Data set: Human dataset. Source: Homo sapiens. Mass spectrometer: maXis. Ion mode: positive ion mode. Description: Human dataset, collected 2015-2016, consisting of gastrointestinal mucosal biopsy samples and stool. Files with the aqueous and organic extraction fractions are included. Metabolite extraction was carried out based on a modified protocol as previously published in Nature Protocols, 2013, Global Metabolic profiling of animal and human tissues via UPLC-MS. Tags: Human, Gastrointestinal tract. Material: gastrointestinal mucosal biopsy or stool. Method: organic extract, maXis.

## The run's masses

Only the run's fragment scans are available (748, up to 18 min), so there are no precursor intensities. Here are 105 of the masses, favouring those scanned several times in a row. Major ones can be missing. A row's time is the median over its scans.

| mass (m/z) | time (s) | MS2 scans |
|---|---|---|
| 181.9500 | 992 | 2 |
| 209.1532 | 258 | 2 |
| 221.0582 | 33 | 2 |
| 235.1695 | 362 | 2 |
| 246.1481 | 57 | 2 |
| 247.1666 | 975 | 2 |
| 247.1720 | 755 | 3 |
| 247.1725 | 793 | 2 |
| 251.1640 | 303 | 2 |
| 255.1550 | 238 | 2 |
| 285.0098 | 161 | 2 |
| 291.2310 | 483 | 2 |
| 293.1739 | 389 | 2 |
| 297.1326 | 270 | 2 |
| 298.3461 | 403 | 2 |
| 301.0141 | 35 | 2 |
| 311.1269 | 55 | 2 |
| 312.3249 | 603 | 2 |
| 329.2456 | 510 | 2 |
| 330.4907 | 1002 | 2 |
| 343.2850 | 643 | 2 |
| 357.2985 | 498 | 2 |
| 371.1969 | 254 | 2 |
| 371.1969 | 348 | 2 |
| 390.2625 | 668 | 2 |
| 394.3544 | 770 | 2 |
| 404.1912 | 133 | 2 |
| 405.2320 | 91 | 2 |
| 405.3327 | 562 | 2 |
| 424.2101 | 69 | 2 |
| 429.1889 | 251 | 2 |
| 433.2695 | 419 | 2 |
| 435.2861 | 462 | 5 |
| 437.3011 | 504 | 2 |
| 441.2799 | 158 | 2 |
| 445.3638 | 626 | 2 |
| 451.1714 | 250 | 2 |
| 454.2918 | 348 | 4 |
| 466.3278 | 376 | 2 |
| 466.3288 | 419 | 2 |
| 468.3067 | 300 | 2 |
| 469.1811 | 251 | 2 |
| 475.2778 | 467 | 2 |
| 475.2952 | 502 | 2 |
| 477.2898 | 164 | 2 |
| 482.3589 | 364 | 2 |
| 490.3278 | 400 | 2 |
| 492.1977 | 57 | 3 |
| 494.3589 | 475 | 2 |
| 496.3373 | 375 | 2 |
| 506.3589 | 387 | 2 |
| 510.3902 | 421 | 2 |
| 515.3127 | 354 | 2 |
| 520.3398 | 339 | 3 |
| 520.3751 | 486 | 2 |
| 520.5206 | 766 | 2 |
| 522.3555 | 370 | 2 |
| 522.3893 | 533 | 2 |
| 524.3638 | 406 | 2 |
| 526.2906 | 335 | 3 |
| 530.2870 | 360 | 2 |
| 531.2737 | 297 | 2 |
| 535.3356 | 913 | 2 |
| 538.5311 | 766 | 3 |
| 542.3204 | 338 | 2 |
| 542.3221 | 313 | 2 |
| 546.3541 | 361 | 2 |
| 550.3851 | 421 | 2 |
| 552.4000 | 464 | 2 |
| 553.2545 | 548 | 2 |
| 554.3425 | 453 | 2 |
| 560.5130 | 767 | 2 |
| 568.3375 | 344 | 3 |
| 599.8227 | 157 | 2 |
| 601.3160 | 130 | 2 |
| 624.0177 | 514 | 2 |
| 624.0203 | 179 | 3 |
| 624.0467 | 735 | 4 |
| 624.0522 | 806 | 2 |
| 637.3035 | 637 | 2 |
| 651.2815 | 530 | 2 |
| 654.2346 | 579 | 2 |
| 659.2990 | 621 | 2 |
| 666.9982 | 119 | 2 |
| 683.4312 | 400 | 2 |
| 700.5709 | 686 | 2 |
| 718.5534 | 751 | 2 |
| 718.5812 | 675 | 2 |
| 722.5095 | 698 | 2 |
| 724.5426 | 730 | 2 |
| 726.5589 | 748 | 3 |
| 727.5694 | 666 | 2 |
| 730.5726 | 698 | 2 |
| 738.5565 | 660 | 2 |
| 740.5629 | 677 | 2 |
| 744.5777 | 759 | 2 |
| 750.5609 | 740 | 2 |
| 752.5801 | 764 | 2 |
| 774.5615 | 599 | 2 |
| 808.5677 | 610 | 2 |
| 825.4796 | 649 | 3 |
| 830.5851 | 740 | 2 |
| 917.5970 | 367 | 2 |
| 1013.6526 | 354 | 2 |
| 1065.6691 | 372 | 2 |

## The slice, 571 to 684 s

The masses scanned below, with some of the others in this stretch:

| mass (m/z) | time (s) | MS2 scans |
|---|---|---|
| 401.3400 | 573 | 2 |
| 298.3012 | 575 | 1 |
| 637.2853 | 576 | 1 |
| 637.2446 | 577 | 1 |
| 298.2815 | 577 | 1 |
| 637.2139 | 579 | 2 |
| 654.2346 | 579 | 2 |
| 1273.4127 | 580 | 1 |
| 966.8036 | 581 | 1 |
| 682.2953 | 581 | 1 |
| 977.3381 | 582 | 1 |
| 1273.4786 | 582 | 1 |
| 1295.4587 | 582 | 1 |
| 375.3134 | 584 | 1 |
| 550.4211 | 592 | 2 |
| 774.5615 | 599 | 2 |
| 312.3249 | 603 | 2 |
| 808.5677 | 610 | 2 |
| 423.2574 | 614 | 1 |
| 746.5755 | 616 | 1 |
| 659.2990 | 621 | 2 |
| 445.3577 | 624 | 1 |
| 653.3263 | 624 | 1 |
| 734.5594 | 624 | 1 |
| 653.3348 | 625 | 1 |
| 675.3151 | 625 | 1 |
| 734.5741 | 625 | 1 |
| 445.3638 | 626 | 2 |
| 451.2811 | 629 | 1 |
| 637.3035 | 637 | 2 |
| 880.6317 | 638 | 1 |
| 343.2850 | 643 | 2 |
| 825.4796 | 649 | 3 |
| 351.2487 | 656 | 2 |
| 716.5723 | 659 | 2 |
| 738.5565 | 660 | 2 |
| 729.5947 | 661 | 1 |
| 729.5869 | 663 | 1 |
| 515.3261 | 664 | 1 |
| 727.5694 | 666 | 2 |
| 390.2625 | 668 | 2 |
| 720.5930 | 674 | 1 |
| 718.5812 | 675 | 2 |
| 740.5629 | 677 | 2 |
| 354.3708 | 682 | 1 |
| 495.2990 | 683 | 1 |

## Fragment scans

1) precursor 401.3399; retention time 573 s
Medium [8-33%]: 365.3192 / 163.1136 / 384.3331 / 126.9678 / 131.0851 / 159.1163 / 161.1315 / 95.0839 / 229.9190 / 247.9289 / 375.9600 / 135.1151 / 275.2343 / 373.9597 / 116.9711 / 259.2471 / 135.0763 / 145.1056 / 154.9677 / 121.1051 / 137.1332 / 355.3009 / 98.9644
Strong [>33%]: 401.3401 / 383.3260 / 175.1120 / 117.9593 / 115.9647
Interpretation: Best ion formula, uncertain: C27H45O2+. Some main peaks are unassigned, so the spectrum may be mixed.

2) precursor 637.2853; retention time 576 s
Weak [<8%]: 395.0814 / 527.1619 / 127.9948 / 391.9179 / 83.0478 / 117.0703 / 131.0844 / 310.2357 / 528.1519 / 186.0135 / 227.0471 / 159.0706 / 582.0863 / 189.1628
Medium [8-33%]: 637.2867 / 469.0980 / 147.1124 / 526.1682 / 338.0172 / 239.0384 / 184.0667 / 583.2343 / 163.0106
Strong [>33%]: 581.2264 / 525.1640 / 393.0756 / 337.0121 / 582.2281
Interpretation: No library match. No confident formula. Losses from the precursor: C4H8 to 581.2264. Small ions: 147.1124 C6H15N2O2+.

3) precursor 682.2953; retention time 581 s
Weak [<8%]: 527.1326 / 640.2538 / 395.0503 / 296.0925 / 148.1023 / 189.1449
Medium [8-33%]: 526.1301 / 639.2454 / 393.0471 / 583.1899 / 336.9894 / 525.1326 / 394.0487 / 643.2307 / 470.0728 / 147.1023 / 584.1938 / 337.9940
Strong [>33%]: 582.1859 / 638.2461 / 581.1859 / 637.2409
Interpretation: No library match. No confident formula. Losses from the precursor: C2H7N to 637.2409. Small ions: 147.1023 C7H15O3+.

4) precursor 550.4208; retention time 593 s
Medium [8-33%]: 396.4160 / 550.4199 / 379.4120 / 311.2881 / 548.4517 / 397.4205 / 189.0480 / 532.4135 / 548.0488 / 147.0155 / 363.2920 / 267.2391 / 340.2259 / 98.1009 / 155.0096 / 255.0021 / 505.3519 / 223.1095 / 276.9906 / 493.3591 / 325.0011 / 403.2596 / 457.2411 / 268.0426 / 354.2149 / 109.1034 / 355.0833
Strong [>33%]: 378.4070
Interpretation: Ion formula C29H61NO6P+; adduct and structure open. This scan alone may not settle the call.

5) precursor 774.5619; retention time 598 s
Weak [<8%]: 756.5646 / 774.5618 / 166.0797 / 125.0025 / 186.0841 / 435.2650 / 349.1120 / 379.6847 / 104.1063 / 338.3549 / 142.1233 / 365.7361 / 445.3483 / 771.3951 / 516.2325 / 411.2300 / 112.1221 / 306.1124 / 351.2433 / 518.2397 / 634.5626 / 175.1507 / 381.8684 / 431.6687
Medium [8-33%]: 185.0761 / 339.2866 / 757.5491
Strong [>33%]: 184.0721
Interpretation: Ion formula C42H81NO9P+; adduct and structure open. Confidence 0.96.
Peak assignments: 774.5618: precursor; 142.1233: C8H16NO+; 104.1063: C5H14NO+

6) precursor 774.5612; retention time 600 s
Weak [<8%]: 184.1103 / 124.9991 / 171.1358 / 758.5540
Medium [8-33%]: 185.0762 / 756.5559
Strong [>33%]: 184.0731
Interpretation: Likely the lipid PC 34:2;O (C42H80NO9P, [M+H]+). Confidence 0.76.
Peak assignments: 756.5559: C42H79NO8P+ (loss of H2O); 184.1103: C6H19NO3P+; 184.0731: C5H15NO4P+; 124.9991: C2H6O4P+

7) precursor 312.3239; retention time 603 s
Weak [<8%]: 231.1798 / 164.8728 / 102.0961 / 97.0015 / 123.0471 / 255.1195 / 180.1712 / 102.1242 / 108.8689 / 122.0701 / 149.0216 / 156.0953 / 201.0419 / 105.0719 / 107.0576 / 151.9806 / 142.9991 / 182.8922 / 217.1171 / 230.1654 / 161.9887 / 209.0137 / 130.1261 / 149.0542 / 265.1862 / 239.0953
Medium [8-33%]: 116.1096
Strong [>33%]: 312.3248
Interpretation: Best ion formula, uncertain: C20H42NO+. This scan alone may not settle the call.

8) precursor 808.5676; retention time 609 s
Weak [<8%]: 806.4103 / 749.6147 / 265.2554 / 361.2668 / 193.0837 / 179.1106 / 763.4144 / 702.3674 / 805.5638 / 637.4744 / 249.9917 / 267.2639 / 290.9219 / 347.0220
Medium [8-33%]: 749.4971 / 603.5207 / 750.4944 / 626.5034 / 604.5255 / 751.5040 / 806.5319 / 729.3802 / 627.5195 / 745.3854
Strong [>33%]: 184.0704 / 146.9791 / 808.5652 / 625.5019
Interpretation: Best ion formula, uncertain: C42H83NO11P+. Confidence 0.75. Class: Glycerophospholipids. This scan alone may not settle the call.
Peak assignments: 808.5652: precursor; 750.4944: C38H73NO11P+ (loss of C4H10); 749.4971: C39H74O11P+ (loss of C3H9N); 627.5195: C37H71O7+; 625.5019: C37H69O7+; 603.5207: C35H71O7+; 146.9791: C3HNO6+•

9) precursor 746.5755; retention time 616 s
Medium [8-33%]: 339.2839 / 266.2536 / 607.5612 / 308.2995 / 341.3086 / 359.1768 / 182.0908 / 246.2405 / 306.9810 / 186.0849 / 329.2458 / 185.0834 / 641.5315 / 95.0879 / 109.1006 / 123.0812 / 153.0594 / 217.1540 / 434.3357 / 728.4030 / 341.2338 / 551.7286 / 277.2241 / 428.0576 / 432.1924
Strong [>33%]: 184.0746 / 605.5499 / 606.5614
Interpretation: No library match. No confident formula. Small ions: 123.0812 C8H11O+.

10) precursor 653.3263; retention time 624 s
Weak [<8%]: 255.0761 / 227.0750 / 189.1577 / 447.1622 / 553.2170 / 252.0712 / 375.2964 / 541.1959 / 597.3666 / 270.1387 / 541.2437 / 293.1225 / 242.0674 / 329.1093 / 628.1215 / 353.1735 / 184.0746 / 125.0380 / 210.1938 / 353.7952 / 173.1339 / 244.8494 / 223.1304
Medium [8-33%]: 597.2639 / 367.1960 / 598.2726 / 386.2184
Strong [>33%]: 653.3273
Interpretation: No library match. No confident formula. Losses from the precursor: C4H8 to 597.2639. Small ions: 173.1339 C13H17+.

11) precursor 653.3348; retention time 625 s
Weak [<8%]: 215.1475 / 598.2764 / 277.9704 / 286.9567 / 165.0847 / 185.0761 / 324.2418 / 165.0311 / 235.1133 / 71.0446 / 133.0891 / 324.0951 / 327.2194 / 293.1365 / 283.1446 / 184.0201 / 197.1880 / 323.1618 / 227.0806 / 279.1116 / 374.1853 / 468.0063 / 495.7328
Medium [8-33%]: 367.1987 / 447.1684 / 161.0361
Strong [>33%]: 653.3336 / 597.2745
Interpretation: Best ion formula, uncertain: C33H50N4NaO6S+. Confidence 0.59.
Candidates for C33H50N4O6S [M+Na]+, with the chance of each: 47% Remikiren, CC(C)(C)S(=O)(=O)CC(Cc1ccccc1)C(=O)NC(Cc1cnc[nH]1)C(=O)NC(CC1CCCCC1)C(O)C(O)C1CC1; 53% none of these
Peak assignments: 653.3336: precursor; 597.2745: C29H42N4NaO6S+ (loss of C4H8); 324.0951: C15H15N3NaO4+; 185.0761: C4H13N2O6+; 184.0201: C9H7NNaS+; 165.0311: C10H6NaO+; 133.0891: C9H11N+•

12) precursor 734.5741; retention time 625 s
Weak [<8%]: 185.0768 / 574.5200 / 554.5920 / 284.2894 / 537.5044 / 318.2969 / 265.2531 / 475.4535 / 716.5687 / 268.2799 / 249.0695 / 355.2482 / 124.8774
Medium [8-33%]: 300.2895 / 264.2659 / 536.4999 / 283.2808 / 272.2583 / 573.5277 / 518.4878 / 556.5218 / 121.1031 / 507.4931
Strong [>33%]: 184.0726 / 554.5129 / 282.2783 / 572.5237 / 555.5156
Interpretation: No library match. No confident formula. Losses from the precursor: C6H10O5 to 572.5237, C6H12O6 to 554.5129.

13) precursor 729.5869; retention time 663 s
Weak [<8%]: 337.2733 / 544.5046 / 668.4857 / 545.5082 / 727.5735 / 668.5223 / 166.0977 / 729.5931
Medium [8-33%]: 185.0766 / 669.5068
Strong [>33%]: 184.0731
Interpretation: Likely the lipid SM 36:2;O2 (C41H81N2O6P, [M+H]+). Confidence 0.84.
Peak assignments: 729.5931: precursor; 669.5068: C38H72NO6P+•; 337.2733: C21H37O3+; 184.0731: C5H15NO4P+

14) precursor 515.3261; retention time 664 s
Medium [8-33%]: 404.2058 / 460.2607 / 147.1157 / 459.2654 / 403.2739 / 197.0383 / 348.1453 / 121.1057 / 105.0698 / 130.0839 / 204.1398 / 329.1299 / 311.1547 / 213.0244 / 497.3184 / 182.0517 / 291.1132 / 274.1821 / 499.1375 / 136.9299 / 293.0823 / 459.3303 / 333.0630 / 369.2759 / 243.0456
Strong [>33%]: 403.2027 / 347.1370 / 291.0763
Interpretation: Best ion formula, uncertain: C31H48O4P+.

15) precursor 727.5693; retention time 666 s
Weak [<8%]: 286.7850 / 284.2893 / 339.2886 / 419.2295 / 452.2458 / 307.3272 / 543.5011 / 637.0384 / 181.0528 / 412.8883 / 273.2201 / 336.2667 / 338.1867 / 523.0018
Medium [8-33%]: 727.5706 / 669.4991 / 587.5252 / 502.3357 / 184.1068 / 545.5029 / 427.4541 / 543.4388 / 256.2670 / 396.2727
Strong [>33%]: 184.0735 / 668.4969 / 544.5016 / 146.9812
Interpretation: Best ion formula, uncertain: C39H81N2NaO6P+. This scan alone may not settle the call. Confidence 0.90.
Peak assignments: 727.5706: precursor; 668.4969: C36H72NNaO6P+ (loss of C3H9N); 427.4541: C28H59O2+; 419.2295: C17H37N2NaO6P+

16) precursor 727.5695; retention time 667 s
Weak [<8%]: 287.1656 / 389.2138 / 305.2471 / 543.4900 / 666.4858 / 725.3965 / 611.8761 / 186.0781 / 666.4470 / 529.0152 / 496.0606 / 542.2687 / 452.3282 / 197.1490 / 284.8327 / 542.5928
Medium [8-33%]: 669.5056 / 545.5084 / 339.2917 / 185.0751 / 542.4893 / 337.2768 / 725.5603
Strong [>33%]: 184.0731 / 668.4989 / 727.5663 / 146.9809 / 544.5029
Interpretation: Ion formula C39H81N2NaO6P+; adduct and structure open. Confidence 0.92.
Peak assignments: 668.4989: C36H72NNaO6P+ (loss of C3H9N); 452.3282: C24H48NNaO3P+

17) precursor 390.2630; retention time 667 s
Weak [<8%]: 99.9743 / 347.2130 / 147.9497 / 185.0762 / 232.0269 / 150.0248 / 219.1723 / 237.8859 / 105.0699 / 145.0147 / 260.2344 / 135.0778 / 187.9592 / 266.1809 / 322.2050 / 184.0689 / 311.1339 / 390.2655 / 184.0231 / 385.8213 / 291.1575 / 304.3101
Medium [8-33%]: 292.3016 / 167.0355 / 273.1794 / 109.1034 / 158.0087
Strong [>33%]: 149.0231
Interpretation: Ion formula C23H36NO4+; adduct and structure open. Confidence 0.97.
Peak assignments: 390.2655: precursor; 291.1575: C17H23O4+ (loss of C6H13N); 149.0231: C8H5O3+; 105.0699: C8H9+

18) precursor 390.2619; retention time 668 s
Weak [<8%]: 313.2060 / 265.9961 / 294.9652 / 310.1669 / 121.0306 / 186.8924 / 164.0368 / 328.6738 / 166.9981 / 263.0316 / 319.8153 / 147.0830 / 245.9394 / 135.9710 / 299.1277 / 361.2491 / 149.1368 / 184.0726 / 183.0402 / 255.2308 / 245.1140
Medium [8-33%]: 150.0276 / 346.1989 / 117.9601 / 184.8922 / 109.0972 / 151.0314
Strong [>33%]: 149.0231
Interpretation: Best ion formula, uncertain: C23H36NO4+. Confidence 0.83.
Peak assignments: 255.2308: C16H31O2+; 149.0231: C8H5O3+

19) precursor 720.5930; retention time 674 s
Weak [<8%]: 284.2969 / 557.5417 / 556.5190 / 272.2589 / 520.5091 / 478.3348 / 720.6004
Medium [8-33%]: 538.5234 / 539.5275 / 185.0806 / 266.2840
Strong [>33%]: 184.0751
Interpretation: C40H83NO7P+; most likely C40H82NO7P as [M+H]+. No structure assigned. This scan alone may not settle the call. Confidence 0.85.
Peak assignments: 520.5091: C34H66NO2+; 284.2969: C18H38NO+; 272.2589: C16H34NO2+; 266.2840: C18H36N+; 184.0751: C12H10NO+

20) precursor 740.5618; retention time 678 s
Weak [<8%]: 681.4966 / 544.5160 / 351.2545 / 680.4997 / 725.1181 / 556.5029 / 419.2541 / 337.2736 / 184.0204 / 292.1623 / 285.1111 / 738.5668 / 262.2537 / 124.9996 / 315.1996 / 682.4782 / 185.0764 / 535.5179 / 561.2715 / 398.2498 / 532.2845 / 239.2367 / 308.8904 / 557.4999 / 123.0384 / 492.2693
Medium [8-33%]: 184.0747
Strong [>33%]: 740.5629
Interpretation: Tentatively the lipid PC O-34:4 (C42H78NO7P, [M+H]+). This scan alone may not settle the call. Confidence 0.60.
Peak assignments: 740.5629: precursor; 682.4782: C38H69NO7P+ (loss of C4H10); 680.4997: C39H71NO6P+ (loss of C3H8O); 419.2541: C21H40O6P+; 351.2545: C21H35O4+; 337.2736: C21H37O3+; 315.1996: C23H25N+•; 262.2537: C18H32N+; 239.2367: C16H31O+; 124.9996: C2H6O4P+

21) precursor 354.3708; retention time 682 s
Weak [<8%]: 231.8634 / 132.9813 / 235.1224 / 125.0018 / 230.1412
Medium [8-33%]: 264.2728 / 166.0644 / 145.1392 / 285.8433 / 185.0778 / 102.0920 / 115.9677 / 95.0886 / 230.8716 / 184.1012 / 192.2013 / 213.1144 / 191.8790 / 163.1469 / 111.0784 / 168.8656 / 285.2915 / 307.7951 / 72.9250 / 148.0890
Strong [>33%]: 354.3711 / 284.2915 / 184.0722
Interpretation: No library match. No confident formula. Small ions: 102.0920 C5H12NO+.

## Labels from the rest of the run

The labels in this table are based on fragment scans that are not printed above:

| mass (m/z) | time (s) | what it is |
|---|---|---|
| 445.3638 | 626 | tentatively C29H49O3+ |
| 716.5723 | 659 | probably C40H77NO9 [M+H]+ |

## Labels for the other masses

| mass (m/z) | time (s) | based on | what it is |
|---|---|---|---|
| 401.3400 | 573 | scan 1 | tentatively C27H45O2+ (the spectrum may be mixed) |
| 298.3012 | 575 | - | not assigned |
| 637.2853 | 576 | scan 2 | not assigned |
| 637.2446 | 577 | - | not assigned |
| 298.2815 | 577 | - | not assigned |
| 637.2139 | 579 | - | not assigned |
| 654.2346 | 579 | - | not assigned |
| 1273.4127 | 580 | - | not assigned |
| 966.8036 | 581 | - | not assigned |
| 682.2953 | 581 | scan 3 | not assigned |
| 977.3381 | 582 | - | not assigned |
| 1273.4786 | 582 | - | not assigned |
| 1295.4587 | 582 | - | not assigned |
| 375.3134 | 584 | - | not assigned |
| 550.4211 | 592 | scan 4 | probably C29H61NO6P+ |
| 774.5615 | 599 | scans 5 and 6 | likely PC 34:2;O, C42H80NO9P [M+H]+ |
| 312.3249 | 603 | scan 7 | tentatively C20H42NO+ |
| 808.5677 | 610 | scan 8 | tentatively C42H83NO11P+ |
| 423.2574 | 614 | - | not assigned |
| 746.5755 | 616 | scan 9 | not assigned |
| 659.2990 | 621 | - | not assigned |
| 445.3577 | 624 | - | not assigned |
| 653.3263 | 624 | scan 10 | not assigned |
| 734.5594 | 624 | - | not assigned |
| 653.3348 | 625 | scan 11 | tentatively C33H50N4NaO6S+ |
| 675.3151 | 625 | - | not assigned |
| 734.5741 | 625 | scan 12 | not assigned |
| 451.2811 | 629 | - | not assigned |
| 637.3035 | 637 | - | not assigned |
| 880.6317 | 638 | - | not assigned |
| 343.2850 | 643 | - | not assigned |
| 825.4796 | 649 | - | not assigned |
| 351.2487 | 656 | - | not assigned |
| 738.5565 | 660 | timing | probably [M+Na]+ of the molecule that gives 716.5723 (C40H77NO9) |
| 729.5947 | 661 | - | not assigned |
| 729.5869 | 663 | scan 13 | likely SM 36:2;O2, C41H81N2O6P [M+H]+ |
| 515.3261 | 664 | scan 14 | tentatively C31H48O4P+ |
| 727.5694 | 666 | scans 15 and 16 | tentatively C39H81N2NaO6P+ |
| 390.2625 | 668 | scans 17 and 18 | C23H36NO4+ |
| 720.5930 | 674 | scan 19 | probably C40H82NO7P [M+H]+ |
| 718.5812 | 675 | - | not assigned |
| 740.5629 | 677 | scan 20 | tentatively PC O-34:4, C42H78NO7P [M+H]+ |
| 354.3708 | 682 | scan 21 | not assigned |
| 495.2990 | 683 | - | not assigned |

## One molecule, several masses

- At 659 s, 2 masses probably come from one molecule, C40H77NO9: 716.5723 [M+H]+ and 738.5565 [M+Na]+.